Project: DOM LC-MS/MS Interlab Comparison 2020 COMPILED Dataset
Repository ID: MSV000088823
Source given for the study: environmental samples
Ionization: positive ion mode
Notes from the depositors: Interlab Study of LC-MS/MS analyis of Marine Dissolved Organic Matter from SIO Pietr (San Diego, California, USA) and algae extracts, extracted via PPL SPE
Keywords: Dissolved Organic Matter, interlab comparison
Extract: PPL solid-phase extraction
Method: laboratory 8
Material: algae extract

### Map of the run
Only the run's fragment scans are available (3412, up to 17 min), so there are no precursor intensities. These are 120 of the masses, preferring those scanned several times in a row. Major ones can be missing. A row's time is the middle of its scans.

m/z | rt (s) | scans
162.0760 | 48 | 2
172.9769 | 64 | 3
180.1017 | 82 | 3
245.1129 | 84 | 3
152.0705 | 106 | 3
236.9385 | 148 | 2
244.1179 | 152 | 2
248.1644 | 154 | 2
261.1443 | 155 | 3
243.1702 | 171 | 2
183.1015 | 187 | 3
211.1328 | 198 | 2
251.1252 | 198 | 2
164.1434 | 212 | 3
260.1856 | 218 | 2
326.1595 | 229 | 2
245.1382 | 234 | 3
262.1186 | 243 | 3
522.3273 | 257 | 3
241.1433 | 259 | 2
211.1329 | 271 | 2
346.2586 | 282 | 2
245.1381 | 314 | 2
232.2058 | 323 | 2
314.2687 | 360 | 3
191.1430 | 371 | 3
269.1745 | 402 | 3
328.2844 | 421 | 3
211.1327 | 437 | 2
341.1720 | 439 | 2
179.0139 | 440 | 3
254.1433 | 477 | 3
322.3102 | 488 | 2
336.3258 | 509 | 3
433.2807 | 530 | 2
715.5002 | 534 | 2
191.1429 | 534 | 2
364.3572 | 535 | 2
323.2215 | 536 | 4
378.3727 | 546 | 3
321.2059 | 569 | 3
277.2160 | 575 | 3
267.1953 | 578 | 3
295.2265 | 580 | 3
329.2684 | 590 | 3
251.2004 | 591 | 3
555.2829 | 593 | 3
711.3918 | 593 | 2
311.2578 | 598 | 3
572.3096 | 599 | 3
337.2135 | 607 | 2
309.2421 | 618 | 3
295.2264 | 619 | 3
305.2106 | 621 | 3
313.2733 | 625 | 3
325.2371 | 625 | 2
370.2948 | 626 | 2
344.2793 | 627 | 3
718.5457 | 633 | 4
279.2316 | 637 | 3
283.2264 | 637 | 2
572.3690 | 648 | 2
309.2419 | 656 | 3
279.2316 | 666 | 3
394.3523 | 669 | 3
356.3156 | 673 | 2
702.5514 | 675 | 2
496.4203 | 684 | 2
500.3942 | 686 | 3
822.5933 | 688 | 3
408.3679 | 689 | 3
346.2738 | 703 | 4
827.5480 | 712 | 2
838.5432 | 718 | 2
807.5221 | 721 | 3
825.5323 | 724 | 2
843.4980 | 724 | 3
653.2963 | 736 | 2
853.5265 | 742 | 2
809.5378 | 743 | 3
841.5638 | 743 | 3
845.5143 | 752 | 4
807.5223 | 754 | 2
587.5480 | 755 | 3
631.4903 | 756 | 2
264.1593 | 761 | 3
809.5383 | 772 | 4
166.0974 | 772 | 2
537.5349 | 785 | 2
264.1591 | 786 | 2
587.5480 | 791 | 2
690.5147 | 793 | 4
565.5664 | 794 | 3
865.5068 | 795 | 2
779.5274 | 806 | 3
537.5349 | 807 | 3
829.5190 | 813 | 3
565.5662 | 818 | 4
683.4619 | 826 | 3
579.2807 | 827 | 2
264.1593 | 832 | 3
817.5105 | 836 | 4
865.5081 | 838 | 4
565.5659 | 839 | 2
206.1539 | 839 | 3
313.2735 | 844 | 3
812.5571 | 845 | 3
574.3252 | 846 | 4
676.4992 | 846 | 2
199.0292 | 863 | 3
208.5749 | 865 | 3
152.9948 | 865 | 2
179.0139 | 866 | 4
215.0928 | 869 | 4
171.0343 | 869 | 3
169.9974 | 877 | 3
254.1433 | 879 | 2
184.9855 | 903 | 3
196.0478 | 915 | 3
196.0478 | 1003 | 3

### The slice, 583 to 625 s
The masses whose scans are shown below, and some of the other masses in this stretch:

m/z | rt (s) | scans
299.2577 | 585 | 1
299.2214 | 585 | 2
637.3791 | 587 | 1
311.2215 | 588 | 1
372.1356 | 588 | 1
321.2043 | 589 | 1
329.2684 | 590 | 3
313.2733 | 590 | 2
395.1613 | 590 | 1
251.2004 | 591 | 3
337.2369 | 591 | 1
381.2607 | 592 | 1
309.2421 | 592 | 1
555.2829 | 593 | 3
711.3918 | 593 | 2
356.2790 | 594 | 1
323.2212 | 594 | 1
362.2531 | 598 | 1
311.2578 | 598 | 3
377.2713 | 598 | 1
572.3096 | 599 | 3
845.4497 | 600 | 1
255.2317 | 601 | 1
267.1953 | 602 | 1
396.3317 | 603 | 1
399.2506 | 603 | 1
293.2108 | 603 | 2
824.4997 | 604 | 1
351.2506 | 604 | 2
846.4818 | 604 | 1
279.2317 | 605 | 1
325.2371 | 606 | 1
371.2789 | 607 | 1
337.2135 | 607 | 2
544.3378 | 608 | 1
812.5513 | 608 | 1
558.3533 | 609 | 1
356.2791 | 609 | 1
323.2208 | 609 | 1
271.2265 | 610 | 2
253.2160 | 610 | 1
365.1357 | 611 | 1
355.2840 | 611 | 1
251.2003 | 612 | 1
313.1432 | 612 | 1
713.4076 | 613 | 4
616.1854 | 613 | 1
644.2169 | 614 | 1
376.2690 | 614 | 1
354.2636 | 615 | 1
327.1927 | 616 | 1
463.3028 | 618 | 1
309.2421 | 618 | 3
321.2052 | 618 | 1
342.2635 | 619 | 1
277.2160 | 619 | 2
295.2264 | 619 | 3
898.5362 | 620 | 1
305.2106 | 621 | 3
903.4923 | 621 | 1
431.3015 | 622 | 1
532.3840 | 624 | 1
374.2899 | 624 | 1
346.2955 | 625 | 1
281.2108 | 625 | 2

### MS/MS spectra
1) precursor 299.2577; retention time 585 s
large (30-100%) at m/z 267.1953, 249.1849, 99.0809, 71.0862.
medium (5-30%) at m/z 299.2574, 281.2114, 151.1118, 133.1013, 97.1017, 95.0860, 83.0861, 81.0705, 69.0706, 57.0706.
C18H35O3+; most likely C18H34O3 as [M+H]+. No structure assigned. Confidence 0.77.
Peak assignments:
  57.0706 C4H9+
  69.0706 C5H9+
  71.0862 C5H11+
  81.0705 C6H9+
  83.0861 C6H11+
  95.0860 C7H11+
  97.1017 C7H13+
  99.0809 C6H11O+
  133.1013 C10H13+
  151.1118 C10H15O+
  299.2574 precursor

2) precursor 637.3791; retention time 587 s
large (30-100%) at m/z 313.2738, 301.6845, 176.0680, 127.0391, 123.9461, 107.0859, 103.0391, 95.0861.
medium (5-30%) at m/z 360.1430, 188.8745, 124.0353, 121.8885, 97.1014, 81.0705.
Best ion formula, uncertain: C31H57O13+.
Peak assignments:
  81.0705 C6H9+
  95.0861 C7H11+
  97.1014 C7H13+
  103.0391 C4H7O3+
  107.0859 C8H11+
  127.0391 C6H7O3+
  313.2738 C19H37O3+
  360.1430 C16H24O9+•

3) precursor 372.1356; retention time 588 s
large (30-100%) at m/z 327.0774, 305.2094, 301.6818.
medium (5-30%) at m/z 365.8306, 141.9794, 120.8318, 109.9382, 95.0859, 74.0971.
Precursor loses C2H7N to 327.0774. Low-mass fragments fit 95.0859 C7H11+.

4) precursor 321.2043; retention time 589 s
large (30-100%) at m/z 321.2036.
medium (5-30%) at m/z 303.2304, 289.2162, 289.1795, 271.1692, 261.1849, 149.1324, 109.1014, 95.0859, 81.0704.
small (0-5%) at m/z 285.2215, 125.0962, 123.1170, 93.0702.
Precursor loses CH4O to 289.1795, C2H4O2 to 261.1849. Low-mass fragments fit 149.1324 C11H17+, 125.0962 C8H13O+, 123.1170 C9H15+, 109.1014 C8H13+, 95.0859 C7H11+, 93.0702 C7H9+, 81.0704 C6H9+.

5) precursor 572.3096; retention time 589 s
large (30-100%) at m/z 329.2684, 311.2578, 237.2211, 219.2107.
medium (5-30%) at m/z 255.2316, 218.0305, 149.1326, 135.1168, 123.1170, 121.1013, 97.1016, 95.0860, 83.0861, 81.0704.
Ion formula C25H50NO11S+; adduct and structure open. Confidence 0.99. Class: Glycerolipids.
Peak assignments:
  81.0704 C6H9+
  83.0861 C6H11+
  95.0860 C7H11+
  97.1016 C7H13+
  121.1013 C9H13+
  123.1170 C9H15+
  135.1168 C10H15+
  149.1326 C11H17+
  218.0305 C7H8NO7+
  219.2107 C16H27+
  237.2211 C16H29O+
  255.2316 C16H31O2+
  311.2578 C19H35O3+
  329.2684 C19H37O4+

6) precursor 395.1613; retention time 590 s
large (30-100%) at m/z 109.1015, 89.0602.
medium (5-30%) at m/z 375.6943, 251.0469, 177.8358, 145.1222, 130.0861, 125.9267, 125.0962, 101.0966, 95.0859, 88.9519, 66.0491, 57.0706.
C20H28O6P+; most likely C20H27O6P as [M+H]+. No structure assigned. A better scan would help confirm this. Confidence 0.88.
Peak assignments:
  57.0706 C4H9+
  89.0602 C4H9O2+
  95.0859 C7H11+
  101.0966 C6H13O+
  109.1015 C8H13+
  125.0962 C8H13O+
  145.1222 C8H17O2+
  251.0469 C12H12O4P+ loss of C8H16O2
Candidates for C20H27O6P [M+H]+, with the chance of each:
  CCCCOCCOCCOP(=O)(Oc1ccccc1)Oc1ccccc1 (in silico), p=0.16
  none of these, p=0.84

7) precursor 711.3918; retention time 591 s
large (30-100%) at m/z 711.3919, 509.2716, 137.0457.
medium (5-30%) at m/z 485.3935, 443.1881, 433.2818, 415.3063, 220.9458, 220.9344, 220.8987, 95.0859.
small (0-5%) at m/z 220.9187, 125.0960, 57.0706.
Ion formula C35H60NaO13+; adduct and structure open. A better scan would help confirm this.

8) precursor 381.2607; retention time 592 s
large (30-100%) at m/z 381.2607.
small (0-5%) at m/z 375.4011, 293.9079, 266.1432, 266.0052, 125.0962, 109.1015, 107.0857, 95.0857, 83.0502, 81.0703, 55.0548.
Best ion formula, uncertain: C20H38NaO5+. This ion alone may not settle the call. Confidence 0.90.
Peak assignments:
  55.0548 C4H7+
  81.0703 C6H9+
  83.0502 C5H7O+
  95.0857 C7H11+
  107.0857 C8H11+
  109.1015 C8H13+
  125.0962 C8H13O+
  381.2607 precursor

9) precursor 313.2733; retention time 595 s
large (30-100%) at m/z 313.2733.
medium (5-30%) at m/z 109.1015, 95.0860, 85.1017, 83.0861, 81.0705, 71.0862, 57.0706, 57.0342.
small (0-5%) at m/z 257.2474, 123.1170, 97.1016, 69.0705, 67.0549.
Likely the lipid MG 16:0 (C19H38O4, [M+H-H2O]+). Confidence 0.84.
Peak assignments:
  57.0342 C3H5O+
  57.0706 C4H9+
  67.0549 C5H7+
  69.0705 C5H9+
  71.0862 C5H11+
  81.0705 C6H9+
  83.0861 C6H11+
  85.1017 C6H13+
  95.0860 C7H11+
  97.1016 C7H13+
  109.1015 C8H13+
  123.1170 C9H15+ loss of C10H22O3
  257.2474 C16H33O2+ loss of C3H4O
  313.2733 precursor

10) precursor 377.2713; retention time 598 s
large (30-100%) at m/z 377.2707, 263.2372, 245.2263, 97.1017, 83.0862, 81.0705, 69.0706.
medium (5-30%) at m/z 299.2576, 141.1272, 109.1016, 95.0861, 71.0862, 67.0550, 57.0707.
Low-mass fragments fit 141.1272 C9H17O+, 109.1016 C8H13+, 97.1017 C7H13+, 95.0861 C7H11+, 81.0705 C6H9+.

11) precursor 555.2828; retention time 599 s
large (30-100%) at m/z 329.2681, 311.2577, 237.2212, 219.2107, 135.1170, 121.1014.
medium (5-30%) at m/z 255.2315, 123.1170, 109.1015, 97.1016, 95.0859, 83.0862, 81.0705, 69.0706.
C25H47O11S+; most likely C25H46O11S as [M+H]+. No structure assigned. Confidence 0.86. Class: Glycerolipids.
Peak assignments:
  69.0706 C5H9+
  81.0705 C6H9+
  83.0862 C6H11+
  95.0859 C7H11+
  97.1016 C7H13+
  109.1015 C8H13+
  121.1014 C9H13+
  123.1170 C9H15+
  135.1170 C10H15+
  219.2107 C16H27+
  237.2212 C16H29O+
  255.2315 C16H31O2+
  311.2577 C19H35O3+

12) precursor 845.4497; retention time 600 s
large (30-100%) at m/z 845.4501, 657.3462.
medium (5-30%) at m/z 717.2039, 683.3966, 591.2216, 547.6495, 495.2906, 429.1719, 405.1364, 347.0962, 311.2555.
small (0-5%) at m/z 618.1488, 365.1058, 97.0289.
Best ion formula, uncertain: C40H70NaO17+. This ion alone may not settle the call.

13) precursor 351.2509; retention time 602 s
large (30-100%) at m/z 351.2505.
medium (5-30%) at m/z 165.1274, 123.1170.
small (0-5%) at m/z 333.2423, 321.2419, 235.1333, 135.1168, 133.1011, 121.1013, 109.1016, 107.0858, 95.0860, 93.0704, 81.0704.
Best ion formula, uncertain: C19H36NaO4+. This ion alone may not settle the call. Confidence 0.69.
Peak assignments:
  81.0704 C6H9+
  93.0704 C7H9+
  95.0860 C7H11+
  107.0858 C8H11+
  109.1016 C8H13+
  121.1013 C9H13+
  123.1170 C9H15+
  133.1011 C10H13+
  135.1168 C10H15+
  165.1274 C11H17O+
  351.2505 precursor

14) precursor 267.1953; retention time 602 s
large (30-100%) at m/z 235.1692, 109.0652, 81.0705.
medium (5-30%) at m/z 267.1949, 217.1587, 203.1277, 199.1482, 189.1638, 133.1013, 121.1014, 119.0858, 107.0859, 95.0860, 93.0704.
A weak lead: FA 15:3;O methyl ester, C16H26O3, [M+H]+. Confidence 0.57.
Peak assignments:
  81.0705 C6H9+ loss of C10H18O3
  93.0704 C7H9+ loss of C9H18O3
  95.0860 C7H11+ loss of C9H16O3
  107.0859 C8H11+ loss of C8H16O3
  109.0652 C7H9O+ loss of C9H18O2
  119.0858 C9H11+ loss of C7H16O3
  121.1014 C9H13+ loss of C7H14O3
  133.1013 C10H13+ loss of C6H14O3
  189.1638 C14H21+ loss of C2H6O3
  199.1482 C15H19+
  217.1587 C15H21O+
  235.1692 C15H23O2+ loss of CH4O
  267.1949 precursor

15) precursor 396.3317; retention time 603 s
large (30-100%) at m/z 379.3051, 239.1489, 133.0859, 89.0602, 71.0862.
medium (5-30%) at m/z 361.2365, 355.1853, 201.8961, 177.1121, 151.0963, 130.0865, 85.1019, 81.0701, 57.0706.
[M+NH4]+ of C20H42O6; a weak lead is 2-[2-[2-[2-(2-decoxyethoxy)ethoxy]ethoxy]ethoxy]ethanol, CCCCCCCCCCOCCOCCOCCOCCOCCO or something close to it. Confidence 0.50.
Peak assignments:
  57.0706 C4H9+
  71.0862 C5H11+
  81.0701 C6H9+
  85.1019 C6H13+
  89.0602 C4H9O2+
  133.0859 C6H13O3+
  151.0963 C6H15O4+
  177.1121 C8H17O4+
  239.1489 C10H23O6+ loss of C10H23N
  379.3051 C20H43O6+ loss of NH3

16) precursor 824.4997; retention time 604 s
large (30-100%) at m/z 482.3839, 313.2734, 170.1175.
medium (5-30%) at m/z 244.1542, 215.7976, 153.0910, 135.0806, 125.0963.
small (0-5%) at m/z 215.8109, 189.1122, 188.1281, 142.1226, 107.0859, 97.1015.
C40H74NO16+; most likely C40H73NO16 as [M+H]+. No structure assigned. Confidence 0.84.
Peak assignments:
  97.1015 C7H13+
  107.0859 C8H11+
  125.0963 C8H13O+
  135.0806 C9H11O+
  142.1226 C8H16NO+
  153.0910 C9H13O2+
  170.1175 C9H16NO2+
  189.1122 C9H17O4+
  244.1542 C12H22NO4+
  313.2734 C19H37O3+
  482.3839 C28H52NO5+

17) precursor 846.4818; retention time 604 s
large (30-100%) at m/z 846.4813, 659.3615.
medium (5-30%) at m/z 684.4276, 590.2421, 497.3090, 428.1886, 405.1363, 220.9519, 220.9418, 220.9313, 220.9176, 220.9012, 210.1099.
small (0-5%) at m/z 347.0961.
Elutes with scan 16, and together they fit one molecule, C40H73NO16, as [M+H]+ there and [M+Na]+ here. So this ion is probably C40H73NNaO16+.
Peak assignments:
  210.1099 C9H17NNaO3+
  347.0961 C12H20NaO10+
  428.1886 C18H31NNaO9+
  497.3090 C25H46NaO8+
  590.2421 C24H41NNaO14+
  659.3615 C31H56NaO13+ loss of C9H17NO3
  846.4813 precursor

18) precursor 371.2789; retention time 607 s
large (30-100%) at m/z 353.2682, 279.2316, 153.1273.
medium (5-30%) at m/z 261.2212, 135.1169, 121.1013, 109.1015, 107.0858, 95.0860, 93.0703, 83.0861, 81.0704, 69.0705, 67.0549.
A weak lead: MG 18:2;O, C21H38O5, [M+H]+. Confidence 0.63.
Peak assignments:
  67.0549 C5H7+
  69.0705 C5H9+
  81.0704 C6H9+
  83.0861 C6H11+
  93.0703 C7H9+
  95.0860 C7H11+
  107.0858 C8H11+
  109.1015 C8H13+
  121.1013 C9H13+
  135.1169 C10H15+
  153.1273 C10H17O+
  261.2212 C18H29O+
  279.2316 C18H31O2+ loss of C3H8O3
  353.2682 C21H37O4+ loss of H2O

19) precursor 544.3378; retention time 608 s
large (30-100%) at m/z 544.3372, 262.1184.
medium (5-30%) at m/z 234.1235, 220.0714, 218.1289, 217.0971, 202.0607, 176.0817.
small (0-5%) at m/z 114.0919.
Formula candidates: C30H46N3O6+ 0.40; C26H52NNaO7P+ 0.28.

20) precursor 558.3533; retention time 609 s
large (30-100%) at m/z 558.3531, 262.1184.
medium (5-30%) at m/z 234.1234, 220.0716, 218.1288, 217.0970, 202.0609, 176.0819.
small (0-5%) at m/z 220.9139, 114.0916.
Formula candidates: C31H48N3O6+ 0.68. If right, neutral C31H47N3O6, [M+H]+. If C31H48N3O6+: fragments: 262.1184 C13H16N3O3+, 234.1234 C12H16N3O2+, 220.0716 C10H10N3O3+, 218.1288 C12H16N3O+, 217.0970 C12H13N2O2+, 202.0609 C10H8N3O2+, 176.0819 C9H10N3O+, 114.0916 C6H12NO+.

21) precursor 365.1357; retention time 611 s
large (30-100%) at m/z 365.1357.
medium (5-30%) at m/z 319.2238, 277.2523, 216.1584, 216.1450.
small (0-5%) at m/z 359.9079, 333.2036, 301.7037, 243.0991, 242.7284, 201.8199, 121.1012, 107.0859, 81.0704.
Ion formula C20H22NaO5+; adduct and structure open. This ion alone may not settle the call.

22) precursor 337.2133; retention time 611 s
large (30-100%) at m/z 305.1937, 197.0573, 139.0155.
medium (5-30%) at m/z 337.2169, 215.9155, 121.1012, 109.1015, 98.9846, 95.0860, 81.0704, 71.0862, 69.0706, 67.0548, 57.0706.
Best ion formula, uncertain: C16H34O5P+. This ion alone may not settle the call. Confidence 0.60.
Peak assignments:
  57.0706 C4H9+
  67.0548 C5H7+
  69.0706 C5H9+
  71.0862 C5H11+
  81.0704 C6H9+
  95.0860 C7H11+
  98.9846 H4O4P+
  109.1015 C8H13+
  121.1012 C9H13+
  139.0155 C3H8O4P+ loss of C13H26O
  197.0573 C6H14O5P+ loss of C10H20
  337.2169 precursor

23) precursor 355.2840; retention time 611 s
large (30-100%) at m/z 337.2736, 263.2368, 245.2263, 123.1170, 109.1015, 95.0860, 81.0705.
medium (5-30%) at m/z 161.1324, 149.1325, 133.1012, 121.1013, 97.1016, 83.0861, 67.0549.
C21H39O4+; most likely C21H38O4 as [M+H]+. No structure assigned. Confidence 0.97.
Peak assignments:
  67.0549 C5H7+
  81.0705 C6H9+
  83.0861 C6H11+
  95.0860 C7H11+
  97.1016 C7H13+
  109.1015 C8H13+
  121.1013 C9H13+
  123.1170 C9H15+
  133.1012 C10H13+
  149.1325 C11H17+
  161.1324 C12H17+
  245.2263 C18H29+
  263.2368 C18H31O+ loss of C3H8O3
  337.2736 C21H37O3+ loss of H2O

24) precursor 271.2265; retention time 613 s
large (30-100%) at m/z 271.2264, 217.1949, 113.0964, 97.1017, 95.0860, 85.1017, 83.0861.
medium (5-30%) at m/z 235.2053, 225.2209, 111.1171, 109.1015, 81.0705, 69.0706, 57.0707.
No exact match. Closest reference: 9,10-Dihydroxystearic acid, CCCCCCCCC(O)C(O)CCCCCCCC(=O)O ([M+H-H2O]+ 299.2581), shifted by -28.0313 (-C2H4). 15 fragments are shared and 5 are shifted. Ion formula C16H31O3+. Treat the relationship as a lead only.
Peak assignments:
  57.0707 C4H9+
  69.0706 C5H9+
  81.0705 C6H9+ loss of C10H22O3
  83.0861 C6H11+ loss of C10H20O3
  85.1017 C6H13+ loss of C10H18O3
  95.0860 C7H11+ loss of C9H20O3
  97.1017 C7H13+ loss of C9H18O3
  109.1015 C8H13+ loss of C8H18O3
  111.1171 C8H15+ loss of C8H16O3
  113.0964 C7H13O+ loss of C9H18O2
  217.1949 C16H25+ loss of 3 H2O
  225.2209 C15H29O+ loss of CH2O2
  235.2053 C16H27O+ loss of 2 H2O
  271.2264 precursor

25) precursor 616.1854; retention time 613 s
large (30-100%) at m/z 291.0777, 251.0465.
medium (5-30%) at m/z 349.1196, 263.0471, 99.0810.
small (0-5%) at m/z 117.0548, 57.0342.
[M+NH4]+ of C30H32O9P2; a weak lead is CC(COP(=O)(Oc1ccccc1)Oc1ccccc1)OC(C)COP(=O)(Oc1ccccc1)Oc1ccccc1 or something close to it. Confidence 0.51. Class: Organic phosphoric acids and derivatives.
Peak assignments:
  99.0810 C6H11O+
  251.0465 C12H12O4P+
  263.0471 C13H12O4P+
  291.0777 C15H16O4P+
  349.1196 C18H22O5P+
Candidates for C30H32O9P2 [M+NH4]+, with the chance of each:
  CC(COP(=O)(Oc1ccccc1)Oc1ccccc1)OC(C)COP(=O)(Oc1ccccc1)Oc1ccccc1, p=0.11
  O=P(OCCCOCCCOP(=O)(Oc1ccccc1)Oc1ccccc1)(Oc1ccccc1)Oc1ccccc1 (in silico), p=0.08
  CC(COCC(C)OP(=O)(Oc1ccccc1)Oc1ccccc1)OP(=O)(Oc1ccccc1)Oc1ccccc1 (in silico), p=0.07
  none of these, p=0.74

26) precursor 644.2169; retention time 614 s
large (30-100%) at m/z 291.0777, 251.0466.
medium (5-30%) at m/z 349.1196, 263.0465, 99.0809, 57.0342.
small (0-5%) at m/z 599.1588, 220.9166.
Low-mass fragments fit 99.0809 C6H11O+.

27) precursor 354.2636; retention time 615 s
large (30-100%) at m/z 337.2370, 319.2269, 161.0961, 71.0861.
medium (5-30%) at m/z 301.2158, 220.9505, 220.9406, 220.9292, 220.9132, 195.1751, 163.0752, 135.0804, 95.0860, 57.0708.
C20H36NO4+; most likely C20H32O4 as [M+NH4]+. No structure assigned. Confidence 0.96.
Peak assignments:
  57.0708 C4H9+
  71.0861 C5H11+
  95.0860 C7H11+
  135.0804 C9H11O+
  161.0961 C11H13O+
  163.0752 C10H11O2+
  195.1751 C13H23O+ loss of C7H13NO3
  301.2158 C20H29O2+ loss of 2 H2O + NH3
  319.2269 C20H31O3+ loss of H2O + NH3
  337.2370 C20H33O4+ loss of NH3

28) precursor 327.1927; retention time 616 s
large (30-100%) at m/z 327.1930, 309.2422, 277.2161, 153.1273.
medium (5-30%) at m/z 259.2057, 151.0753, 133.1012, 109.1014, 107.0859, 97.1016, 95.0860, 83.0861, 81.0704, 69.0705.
Ion formula C19H28NaO3+; adduct and structure open. This ion alone may not settle the call. Confidence 0.97.
Peak assignments:
  69.0705 C5H9+
  81.0704 C6H9+
  83.0861 C6H11+
  95.0860 C7H11+
  97.1016 C7H13+
  107.0859 C8H11+
  109.1014 C8H13+
  133.1012 C10H13+ loss of C9H15NaO3
  151.0753 C9H11O2+ loss of C10H17NaO
  153.1273 C10H17O+ loss of C9H11NaO2
  259.2057 C18H27O+ loss of CHNaO2
  327.1930 precursor

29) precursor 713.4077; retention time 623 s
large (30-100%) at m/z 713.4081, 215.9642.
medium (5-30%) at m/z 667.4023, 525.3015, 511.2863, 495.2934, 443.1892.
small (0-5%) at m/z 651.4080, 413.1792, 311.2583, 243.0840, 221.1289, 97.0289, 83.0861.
Best ion formula, uncertain: C35H62NaO13+. A better scan would help confirm this.

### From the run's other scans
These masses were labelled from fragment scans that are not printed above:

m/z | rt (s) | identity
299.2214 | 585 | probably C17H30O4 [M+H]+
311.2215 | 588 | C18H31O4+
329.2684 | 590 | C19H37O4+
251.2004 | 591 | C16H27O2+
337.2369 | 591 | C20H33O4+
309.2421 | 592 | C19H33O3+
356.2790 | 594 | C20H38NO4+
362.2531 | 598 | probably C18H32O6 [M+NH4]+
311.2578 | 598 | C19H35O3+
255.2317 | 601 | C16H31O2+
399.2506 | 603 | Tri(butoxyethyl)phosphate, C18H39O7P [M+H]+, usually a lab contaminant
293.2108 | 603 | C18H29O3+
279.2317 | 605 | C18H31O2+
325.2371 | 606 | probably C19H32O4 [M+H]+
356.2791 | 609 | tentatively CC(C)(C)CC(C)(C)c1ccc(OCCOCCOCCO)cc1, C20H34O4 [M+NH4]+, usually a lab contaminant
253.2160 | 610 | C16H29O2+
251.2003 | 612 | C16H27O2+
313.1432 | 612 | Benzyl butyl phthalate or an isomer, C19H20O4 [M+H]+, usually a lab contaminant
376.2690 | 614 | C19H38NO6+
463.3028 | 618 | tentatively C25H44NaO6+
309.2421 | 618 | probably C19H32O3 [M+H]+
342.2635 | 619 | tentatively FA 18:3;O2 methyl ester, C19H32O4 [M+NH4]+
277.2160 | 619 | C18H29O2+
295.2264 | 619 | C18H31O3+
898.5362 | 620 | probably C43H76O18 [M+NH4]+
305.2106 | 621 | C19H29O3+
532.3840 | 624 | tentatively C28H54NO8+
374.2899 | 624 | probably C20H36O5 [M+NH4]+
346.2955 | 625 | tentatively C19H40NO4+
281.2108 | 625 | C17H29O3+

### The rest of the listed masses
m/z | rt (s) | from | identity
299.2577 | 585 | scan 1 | probably C18H34O3 [M+H]+
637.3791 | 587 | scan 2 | tentatively C31H57O13+
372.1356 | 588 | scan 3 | unassigned
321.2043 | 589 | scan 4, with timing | probably [M+Na]+ of the molecule that gives 299.2214 (C17H30O4)
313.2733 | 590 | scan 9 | likely MG 16:0, C19H38O4 [M+H-H2O]+
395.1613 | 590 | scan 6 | probably C20H27O6P [M+H]+
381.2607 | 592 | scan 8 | tentatively C20H38NaO5+
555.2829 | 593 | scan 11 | probably C25H46O11S [M+H]+
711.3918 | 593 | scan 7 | probably C35H60NaO13+
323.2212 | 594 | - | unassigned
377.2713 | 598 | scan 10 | unassigned
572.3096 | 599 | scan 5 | C25H50NO11S+
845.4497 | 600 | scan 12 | tentatively C40H70NaO17+
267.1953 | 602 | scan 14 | tentatively FA 15:3;O methyl ester, C16H26O3 [M+H]+
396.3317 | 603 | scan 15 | tentatively 2-[2-[2-[2-(2-decoxyethoxy)ethoxy]ethoxy]ethoxy]ethanol or an isomer, C20H42O6 [M+NH4]+, usually a lab contaminant
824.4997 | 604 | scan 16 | probably C40H73NO16 [M+H]+
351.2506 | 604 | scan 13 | tentatively C19H36NaO4+
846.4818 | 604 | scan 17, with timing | probably [M+Na]+ of the molecule that gives 824.4997 (C40H73NO16)
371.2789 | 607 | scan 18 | tentatively MG 18:2;O, C21H38O5 [M+H]+
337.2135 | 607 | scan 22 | tentatively C16H34O5P+
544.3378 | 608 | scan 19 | unassigned
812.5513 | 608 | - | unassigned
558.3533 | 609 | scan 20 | unassigned
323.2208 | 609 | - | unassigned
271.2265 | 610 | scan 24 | C16H31O3+
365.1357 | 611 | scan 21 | probably C20H22NaO5+
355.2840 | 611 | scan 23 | probably C21H38O4 [M+H]+
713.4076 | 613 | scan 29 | tentatively C35H62NaO13+
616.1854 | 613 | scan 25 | tentatively CC(COP(=O)(Oc1ccccc1)Oc1ccccc1)OC(C)COP(=O)(Oc1ccccc1)Oc1ccccc1 or an isomer, C30H32O9P2 [M+NH4]+, usually a lab contaminant
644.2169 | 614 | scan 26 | unassigned
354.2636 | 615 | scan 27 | probably C20H32O4 [M+NH4]+
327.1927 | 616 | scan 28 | probably C19H28NaO3+
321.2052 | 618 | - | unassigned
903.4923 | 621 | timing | probably [M+Na]+ of the molecule that gives 898.5362 (C43H76O18)
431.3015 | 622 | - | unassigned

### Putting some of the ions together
- At 585 s, 2 masses probably come from one molecule, C17H30O4: 299.2214 [M+H]+ and 321.2043 [M+Na]+.
- At 604 s, 2 masses probably come from one molecule, C40H73NO16: 824.4997 [M+H]+ and 846.4818 [M+Na]+.
- At 620 s, 2 masses probably come from one molecule, C43H76O18: 898.5362 [M+NH4]+ and 903.4923 [M+Na]+.